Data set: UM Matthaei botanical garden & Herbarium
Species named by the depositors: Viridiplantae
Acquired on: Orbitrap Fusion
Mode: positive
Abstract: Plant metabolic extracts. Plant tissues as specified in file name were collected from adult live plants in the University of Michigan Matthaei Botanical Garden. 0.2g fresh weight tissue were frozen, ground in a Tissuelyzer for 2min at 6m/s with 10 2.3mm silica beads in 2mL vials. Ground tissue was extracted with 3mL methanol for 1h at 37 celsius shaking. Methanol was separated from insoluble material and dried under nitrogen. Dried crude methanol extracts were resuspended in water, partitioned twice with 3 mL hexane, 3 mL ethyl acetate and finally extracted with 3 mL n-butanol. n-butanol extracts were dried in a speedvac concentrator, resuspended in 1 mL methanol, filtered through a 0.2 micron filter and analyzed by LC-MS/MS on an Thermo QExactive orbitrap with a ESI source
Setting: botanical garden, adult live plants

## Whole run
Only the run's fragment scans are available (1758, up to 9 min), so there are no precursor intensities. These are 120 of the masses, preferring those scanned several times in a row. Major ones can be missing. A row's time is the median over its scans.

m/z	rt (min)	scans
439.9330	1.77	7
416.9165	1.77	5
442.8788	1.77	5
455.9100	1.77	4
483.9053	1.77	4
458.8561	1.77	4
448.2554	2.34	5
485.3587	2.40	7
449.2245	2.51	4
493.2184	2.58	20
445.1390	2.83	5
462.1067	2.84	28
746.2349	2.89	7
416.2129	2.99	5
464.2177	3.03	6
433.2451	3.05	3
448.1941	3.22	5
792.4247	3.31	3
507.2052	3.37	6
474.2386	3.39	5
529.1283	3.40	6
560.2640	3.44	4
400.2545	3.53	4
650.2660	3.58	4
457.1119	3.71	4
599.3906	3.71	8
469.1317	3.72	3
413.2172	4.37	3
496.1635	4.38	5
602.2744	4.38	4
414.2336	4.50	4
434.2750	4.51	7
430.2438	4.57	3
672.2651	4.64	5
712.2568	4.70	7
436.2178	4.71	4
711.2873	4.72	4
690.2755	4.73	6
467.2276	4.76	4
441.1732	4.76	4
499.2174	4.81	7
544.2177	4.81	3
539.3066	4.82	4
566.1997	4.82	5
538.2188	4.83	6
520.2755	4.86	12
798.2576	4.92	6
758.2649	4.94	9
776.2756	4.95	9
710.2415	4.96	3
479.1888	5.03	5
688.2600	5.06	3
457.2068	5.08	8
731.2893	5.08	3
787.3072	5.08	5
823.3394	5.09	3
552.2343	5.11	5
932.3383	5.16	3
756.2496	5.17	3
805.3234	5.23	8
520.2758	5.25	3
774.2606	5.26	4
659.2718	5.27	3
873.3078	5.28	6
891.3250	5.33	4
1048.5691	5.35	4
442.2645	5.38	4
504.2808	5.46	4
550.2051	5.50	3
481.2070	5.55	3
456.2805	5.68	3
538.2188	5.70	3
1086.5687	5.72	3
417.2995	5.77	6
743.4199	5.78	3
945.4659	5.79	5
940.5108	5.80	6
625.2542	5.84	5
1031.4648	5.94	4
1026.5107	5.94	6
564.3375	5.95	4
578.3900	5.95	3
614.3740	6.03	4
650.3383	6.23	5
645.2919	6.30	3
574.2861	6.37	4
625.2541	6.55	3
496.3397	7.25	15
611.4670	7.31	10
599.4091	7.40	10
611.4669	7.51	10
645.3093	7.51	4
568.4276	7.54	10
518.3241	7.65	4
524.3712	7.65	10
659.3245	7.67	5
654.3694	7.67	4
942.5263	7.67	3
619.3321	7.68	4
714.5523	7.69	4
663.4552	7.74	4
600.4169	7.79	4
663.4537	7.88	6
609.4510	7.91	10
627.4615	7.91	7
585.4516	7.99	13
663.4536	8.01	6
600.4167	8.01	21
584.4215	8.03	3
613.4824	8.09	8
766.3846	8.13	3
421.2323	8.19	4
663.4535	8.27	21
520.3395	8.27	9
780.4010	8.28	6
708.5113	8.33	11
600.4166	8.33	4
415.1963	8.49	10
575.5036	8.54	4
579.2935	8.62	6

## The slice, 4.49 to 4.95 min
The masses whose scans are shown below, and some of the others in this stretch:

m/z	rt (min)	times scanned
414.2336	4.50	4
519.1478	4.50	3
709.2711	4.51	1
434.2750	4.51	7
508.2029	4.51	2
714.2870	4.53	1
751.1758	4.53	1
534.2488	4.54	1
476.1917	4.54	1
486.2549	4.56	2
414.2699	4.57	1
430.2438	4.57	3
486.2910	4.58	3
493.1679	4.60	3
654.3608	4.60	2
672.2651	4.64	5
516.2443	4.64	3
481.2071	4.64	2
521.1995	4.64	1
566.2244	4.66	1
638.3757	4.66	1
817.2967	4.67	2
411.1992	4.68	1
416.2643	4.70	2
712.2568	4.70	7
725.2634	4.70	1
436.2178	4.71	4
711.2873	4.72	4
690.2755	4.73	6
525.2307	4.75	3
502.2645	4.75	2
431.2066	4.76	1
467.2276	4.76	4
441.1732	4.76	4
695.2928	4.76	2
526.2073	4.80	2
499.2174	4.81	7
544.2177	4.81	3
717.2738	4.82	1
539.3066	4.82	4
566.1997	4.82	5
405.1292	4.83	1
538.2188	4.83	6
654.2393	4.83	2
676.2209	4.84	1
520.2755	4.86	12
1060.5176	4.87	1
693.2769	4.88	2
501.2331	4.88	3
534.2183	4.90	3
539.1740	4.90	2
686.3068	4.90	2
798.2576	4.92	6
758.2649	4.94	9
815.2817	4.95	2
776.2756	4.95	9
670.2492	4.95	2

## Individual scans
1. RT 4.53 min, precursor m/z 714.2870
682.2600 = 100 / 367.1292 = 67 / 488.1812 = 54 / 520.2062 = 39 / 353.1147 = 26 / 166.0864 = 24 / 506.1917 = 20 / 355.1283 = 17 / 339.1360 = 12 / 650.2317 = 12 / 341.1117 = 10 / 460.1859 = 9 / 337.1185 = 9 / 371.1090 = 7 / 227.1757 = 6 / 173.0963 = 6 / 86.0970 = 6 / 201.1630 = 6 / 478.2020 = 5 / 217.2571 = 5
C35H44N3O13+; most likely C35H43N3O13 as [M+H]+. No structure assigned. Estimated probability 0.87.

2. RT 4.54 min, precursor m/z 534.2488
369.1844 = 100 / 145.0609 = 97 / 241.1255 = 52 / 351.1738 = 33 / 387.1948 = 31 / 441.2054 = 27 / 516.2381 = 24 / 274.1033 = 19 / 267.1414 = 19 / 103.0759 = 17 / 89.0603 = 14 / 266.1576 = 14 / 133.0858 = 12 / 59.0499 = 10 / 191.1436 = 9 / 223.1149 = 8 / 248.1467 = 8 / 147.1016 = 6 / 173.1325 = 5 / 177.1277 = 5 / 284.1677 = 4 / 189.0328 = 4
Best ion formula, uncertain: C31H36NO7+. Another ion of the same compound would help confirm this.

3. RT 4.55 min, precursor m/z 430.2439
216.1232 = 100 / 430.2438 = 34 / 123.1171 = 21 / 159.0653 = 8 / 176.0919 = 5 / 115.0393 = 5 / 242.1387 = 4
[M+H]+ of C21H35NO8, probably COC(=O)CCC(=O)OCCN1C(C)(C)CC(OC(=O)CCC(=O)OC)CC1(C)C. Estimated probability 0.77.
Structure candidates for C21H35NO8 [M+H]+, most likely first:
COC(=O)CCC(=O)OCCN1C(C)(C)CC(OC(=O)CCC(=O)OC)CC1(C)C: 77%
other: 23%

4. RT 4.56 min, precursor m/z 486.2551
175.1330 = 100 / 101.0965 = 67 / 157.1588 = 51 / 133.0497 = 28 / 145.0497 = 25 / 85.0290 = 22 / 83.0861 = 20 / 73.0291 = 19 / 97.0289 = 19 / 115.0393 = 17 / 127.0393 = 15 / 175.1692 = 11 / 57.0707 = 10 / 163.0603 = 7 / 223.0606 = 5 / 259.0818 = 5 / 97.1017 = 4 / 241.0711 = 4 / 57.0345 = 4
Best ion formula, uncertain: C20H40NO12+. A better scan would help confirm this. Estimated probability 0.71.

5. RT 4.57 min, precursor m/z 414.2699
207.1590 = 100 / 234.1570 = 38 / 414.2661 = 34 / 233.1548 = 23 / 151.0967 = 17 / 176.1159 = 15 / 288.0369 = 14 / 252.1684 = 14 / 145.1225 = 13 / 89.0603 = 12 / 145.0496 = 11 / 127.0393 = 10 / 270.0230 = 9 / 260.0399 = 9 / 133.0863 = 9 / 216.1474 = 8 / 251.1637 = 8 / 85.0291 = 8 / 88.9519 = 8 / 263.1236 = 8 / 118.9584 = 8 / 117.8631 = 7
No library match. No confident formula. Small ions: 151.0967 C6H15O4+, 145.1225 C8H17O2+, 145.0496 C6H9O4+, 133.0863 C6H13O3+, 127.0393 C6H7O3+.

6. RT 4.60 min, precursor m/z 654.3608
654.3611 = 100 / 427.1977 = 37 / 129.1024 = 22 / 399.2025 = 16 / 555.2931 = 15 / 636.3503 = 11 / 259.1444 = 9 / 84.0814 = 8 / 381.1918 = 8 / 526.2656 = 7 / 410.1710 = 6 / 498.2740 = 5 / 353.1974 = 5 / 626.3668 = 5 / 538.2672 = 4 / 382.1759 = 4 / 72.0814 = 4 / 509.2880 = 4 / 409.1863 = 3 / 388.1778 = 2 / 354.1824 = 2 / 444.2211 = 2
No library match. Ranked ion formulas (unconfirmed): C33H48N7O7+ 0.12. Precursor loses H2O to 636.3503, CO to 626.3668. Small ions: 129.1024 C6H13N2O+, 84.0814 C5H10N+.

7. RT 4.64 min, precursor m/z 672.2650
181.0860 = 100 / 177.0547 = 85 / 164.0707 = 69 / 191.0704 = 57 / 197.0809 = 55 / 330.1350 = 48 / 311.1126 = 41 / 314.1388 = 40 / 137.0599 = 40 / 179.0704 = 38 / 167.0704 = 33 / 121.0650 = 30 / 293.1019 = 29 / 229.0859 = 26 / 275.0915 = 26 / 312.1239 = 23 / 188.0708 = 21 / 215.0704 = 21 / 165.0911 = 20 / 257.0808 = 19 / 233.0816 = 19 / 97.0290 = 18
C34H42NO13+; most likely C34H41NO13 as [M+H]+. No structure assigned. Estimated probability 0.77.

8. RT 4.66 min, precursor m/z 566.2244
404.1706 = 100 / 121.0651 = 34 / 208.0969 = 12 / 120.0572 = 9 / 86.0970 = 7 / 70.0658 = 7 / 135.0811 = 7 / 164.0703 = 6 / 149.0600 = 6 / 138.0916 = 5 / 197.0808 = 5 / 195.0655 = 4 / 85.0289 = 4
Best ion formula, uncertain: C27H36NO12+. A better scan would help confirm this. Estimated probability 0.64.

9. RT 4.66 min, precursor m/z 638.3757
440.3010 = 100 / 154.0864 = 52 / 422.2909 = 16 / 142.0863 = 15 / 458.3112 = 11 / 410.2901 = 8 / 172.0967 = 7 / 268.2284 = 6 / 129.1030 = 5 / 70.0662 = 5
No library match. No confident formula. Small ions: 172.0967 C8H14NO3+, 154.0864 C8H12NO2+, 142.0863 C7H12NO2+.

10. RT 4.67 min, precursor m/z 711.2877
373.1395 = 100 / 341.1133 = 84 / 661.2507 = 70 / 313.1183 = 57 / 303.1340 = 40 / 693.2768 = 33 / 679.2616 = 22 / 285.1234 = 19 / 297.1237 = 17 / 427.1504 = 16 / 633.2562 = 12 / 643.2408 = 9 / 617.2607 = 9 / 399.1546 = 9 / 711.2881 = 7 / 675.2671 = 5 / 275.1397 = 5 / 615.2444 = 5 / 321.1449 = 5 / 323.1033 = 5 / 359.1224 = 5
Best ion formula, uncertain: C35H43N4O12+. Estimated probability 0.52.

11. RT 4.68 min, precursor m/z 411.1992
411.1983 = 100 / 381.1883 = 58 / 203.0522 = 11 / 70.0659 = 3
C19H32NaO8+; most likely C19H32O8 as [M+Na]+. No structure assigned. A better scan would help confirm this. Estimated probability 0.91.

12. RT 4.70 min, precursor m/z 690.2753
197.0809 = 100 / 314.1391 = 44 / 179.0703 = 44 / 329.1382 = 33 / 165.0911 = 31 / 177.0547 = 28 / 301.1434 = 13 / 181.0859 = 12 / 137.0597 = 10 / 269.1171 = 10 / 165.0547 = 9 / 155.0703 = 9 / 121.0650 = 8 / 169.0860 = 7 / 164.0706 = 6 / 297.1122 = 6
Best ion formula, uncertain: C34H44NO14+. Estimated probability 0.59.

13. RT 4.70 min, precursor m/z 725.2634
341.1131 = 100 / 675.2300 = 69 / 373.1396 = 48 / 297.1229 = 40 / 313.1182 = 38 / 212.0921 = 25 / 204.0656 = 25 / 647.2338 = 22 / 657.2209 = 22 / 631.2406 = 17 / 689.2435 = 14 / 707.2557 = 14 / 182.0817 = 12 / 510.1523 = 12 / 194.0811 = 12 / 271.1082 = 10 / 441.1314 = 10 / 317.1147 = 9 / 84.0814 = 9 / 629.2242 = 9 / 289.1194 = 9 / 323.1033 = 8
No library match. No confident formula. Precursor loses 2 H2O to 689.2435.

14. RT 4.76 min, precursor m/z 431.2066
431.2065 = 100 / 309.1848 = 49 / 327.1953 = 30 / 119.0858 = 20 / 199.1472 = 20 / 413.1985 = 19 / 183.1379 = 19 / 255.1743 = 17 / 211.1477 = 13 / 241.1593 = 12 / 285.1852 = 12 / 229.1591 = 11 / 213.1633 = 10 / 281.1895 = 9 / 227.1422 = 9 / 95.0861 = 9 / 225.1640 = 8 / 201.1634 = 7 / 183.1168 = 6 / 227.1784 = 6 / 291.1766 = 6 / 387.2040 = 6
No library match. No confident formula. Precursor loses C6H8O6 to 255.1743. Small ions: 119.0858 C9H11+, 95.0861 C7H11+.

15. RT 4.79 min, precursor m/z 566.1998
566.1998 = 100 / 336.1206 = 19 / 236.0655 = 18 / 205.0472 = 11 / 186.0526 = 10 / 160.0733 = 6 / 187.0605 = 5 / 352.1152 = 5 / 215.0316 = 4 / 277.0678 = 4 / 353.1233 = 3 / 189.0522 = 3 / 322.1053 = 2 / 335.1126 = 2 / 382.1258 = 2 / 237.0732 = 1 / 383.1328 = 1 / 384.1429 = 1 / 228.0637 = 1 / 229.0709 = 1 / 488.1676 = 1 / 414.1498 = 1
C28H33NNaO10+; most likely C28H33NO10 as [M+Na]+. No structure assigned. Estimated probability 0.87.

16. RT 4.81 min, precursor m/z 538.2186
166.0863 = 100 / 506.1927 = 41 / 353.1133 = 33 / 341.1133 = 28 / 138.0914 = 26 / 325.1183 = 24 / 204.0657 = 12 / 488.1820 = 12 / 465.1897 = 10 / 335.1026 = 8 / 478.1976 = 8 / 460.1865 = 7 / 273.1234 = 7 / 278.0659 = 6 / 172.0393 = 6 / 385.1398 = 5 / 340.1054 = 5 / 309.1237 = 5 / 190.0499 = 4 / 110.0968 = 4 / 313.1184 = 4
C28H32N3O8+; most likely C28H31N3O8 as [M+H]+. No structure assigned. Estimated probability 0.82.

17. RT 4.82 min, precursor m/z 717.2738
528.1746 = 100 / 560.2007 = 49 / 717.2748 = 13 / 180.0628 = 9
C35H42N4NaO11+; most likely C35H42N4O11 as [M+Na]+. No structure assigned. Another ion of the same compound would help confirm this. Estimated probability 0.86.

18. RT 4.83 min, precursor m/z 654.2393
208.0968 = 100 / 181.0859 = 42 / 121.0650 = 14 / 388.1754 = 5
C30H40NO15+; most likely C30H39NO15 as [M+H]+. No structure assigned. Estimated probability 0.76.
Structure candidates for C30H39NO15 [M+H]+, most likely first:
C=CC1C(OC2OC(COC(=O)CC(=O)O)C(O)C(O)C2O)OC=C(C(=O)OC)C1CC1NCCc2cc(OC)c(OC)c(O)c21 (in silico): 11%
C=CC1C(OC2OC(COC(=O)CC(=O)O)C(O)C(O)C2O)OC=C(C(=O)OC)C1CC1NCCc2c1cc(OC)c(OC)c2O (in silico): 8%
other: 81%

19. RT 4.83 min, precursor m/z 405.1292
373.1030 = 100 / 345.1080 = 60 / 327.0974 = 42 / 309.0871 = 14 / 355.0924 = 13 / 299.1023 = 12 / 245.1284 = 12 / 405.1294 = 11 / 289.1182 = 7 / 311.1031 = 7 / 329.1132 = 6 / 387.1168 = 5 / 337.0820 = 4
C19H21N2O8+; most likely C19H20N2O8 as [M+H]+. No structure assigned. Estimated probability 0.86.

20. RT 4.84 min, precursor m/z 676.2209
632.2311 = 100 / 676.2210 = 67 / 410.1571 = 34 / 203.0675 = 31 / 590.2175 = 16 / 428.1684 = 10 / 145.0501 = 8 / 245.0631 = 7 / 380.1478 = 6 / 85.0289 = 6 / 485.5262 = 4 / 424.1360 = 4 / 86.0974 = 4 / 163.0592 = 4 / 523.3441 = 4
Elutes with scan 18, and together they fit one molecule, C30H39NO15, as [M+H]+ there and [M+Na]+ here. That would make the ion C30H39NNaO15+.
Structure candidates for C30H39NO15 [M+Na]+, most likely first:
C=CC1C(OC2OC(COC(=O)CC(=O)O)C(O)C(O)C2O)OC=C(C(=O)OC)C1CC1NCCc2cc(OC)c(OC)c(O)c21 (in silico): 10%
C=CC1C(OC2OC(COC(=O)CC(=O)O)C(O)C(O)C2O)OC=C(C(=O)OC)C1CC1NCCc2c1cc(OC)c(OC)c2O (in silico): 7%
other: 83%

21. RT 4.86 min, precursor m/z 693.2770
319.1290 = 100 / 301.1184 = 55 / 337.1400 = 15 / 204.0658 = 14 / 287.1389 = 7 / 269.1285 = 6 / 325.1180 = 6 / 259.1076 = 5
Best ion formula, uncertain: C35H41N4O11+. Estimated probability 0.74.

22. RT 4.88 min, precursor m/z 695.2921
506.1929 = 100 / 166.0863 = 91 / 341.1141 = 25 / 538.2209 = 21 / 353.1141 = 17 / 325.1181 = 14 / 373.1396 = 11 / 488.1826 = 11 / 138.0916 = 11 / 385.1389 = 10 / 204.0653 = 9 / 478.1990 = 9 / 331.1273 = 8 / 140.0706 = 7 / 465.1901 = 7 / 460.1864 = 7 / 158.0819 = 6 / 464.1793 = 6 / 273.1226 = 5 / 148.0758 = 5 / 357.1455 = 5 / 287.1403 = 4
Elutes with scan 17, and together they fit one molecule, C35H42N4O11, as [M+Na]+ there and [M+H]+ here. That would make the ion C35H43N4O11+.

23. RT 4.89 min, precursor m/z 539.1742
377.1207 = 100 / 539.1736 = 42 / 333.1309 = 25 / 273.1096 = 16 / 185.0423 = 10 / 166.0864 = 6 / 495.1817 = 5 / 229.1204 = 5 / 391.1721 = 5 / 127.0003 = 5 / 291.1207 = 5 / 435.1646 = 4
C23H32NaO13+; most likely C23H32O13 as [M+Na]+. No structure assigned. Estimated probability 0.97.

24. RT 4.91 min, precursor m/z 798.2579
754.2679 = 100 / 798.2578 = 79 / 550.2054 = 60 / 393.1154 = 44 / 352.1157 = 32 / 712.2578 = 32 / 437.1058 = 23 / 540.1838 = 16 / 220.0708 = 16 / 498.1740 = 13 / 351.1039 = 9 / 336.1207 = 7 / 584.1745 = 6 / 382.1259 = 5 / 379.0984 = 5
C37H45NNaO17+; most likely C37H45NO17 as [M+Na]+. No structure assigned. Estimated probability 0.95. Class: Lignan glycosides.

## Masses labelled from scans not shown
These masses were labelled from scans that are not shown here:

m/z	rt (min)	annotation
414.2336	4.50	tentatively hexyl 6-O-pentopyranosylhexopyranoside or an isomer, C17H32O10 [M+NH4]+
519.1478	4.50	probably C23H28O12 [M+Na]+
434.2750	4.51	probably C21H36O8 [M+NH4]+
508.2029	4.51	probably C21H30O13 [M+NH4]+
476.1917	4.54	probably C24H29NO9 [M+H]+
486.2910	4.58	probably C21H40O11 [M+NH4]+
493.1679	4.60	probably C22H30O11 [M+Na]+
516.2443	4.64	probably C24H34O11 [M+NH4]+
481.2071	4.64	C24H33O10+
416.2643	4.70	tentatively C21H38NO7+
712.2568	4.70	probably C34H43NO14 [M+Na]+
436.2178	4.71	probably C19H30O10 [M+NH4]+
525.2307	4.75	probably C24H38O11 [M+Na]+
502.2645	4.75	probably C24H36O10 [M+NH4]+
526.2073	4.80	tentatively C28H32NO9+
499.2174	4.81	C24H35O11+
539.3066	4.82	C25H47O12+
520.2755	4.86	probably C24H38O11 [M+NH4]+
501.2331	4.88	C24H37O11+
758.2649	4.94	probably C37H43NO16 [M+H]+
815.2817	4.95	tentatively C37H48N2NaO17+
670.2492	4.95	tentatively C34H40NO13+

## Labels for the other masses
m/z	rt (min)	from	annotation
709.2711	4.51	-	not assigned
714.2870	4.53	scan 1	probably C35H43N3O13 [M+H]+
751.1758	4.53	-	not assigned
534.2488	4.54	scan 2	tentatively C31H36NO7+
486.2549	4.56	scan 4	tentatively C20H40NO12+
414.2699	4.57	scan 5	not assigned
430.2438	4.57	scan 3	likely COC(=O)CCC(=O)OCCN1C(C)(C)CC(OC(=O)CCC(=O)OC)CC1(C)C, C21H35NO8 [M+H]+, usually a lab contaminant
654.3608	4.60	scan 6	not assigned
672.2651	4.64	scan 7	probably C34H41NO13 [M+H]+
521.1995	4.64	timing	probably [M+Na]+ of the molecule that gives 516.2443 (C24H34O11)
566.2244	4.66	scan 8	tentatively C27H36NO12+
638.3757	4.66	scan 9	not assigned
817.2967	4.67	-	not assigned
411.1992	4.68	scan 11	probably C19H32O8 [M+Na]+
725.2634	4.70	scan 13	not assigned
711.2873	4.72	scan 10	tentatively C35H43N4O12+
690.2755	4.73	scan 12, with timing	probably [M+H]+ of the molecule that gives 712.2568 (C34H43NO14)
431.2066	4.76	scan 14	not assigned
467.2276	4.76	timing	probably [M+H-H2O]+ of the molecule that gives 502.2645 (C24H36O10)
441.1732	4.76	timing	probably [M+Na]+ of the molecule that gives 436.2178 (C19H30O10)
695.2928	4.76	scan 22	probably C35H42N4O11 [M+H]+
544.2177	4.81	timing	probably [M+H]+ of the molecule that gives 566.1997 (C28H33NO10)
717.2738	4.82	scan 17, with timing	probably [M+Na]+ of the molecule that gives 695.2928 (C35H42N4O11)
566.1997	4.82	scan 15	probably C28H33NO10 [M+Na]+
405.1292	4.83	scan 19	probably C19H20N2O8 [M+H]+
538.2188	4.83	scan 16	probably C28H31N3O8 [M+H]+
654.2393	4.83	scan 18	probably C30H39NO15 [M+H]+
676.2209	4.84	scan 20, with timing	probably [M+Na]+ of the molecule that gives 654.2393 (C30H39NO15)
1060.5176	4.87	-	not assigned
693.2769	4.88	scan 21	tentatively C35H41N4O11+
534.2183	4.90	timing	probably [M+NH4]+ of the molecule that gives 539.1740 (C23H32O13)
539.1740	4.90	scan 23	probably C23H32O13 [M+Na]+
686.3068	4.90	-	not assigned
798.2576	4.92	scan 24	probably C37H45NO17 [M+Na]+
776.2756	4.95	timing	probably [M+H]+ of the molecule that gives 798.2576 (C37H45NO17)

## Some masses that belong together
- At 4.64 min, 2 masses probably come from one molecule, C24H34O11: 516.2443 [M+NH4]+ and 521.1995 [M+Na]+.
- At 4.70 min, 2 masses probably come from one molecule, C34H43NO14: 712.2568 [M+Na]+ and 690.2755 [M+H]+.
- At 4.71 min, 2 masses probably come from one molecule, C19H30O10: 436.2178 [M+NH4]+ and 441.1732 [M+Na]+.
- At 4.75 min, 2 masses probably come from one molecule, C24H36O10: 502.2645 [M+NH4]+ and 467.2276 [M+H-H2O]+.
- At 4.76 min, 2 masses probably come from one molecule, C35H42N4O11: 695.2928 [M+H]+ and 717.2738 [M+Na]+.
- At 4.82 min, 2 masses probably come from one molecule, C28H33NO10: 566.1997 [M+Na]+ and 544.2177 [M+H]+.
- At 4.83 min, 2 masses probably come from one molecule, C30H39NO15: 654.2393 [M+H]+ and 676.2209 [M+Na]+.
- At 4.90 min, 2 masses probably come from one molecule, C23H32O13: 539.1740 [M+Na]+ and 534.2183 [M+NH4]+.
- At 4.92 min, 2 masses probably come from one molecule, C37H45NO17: 798.2576 [M+Na]+ and 776.2756 [M+H]+.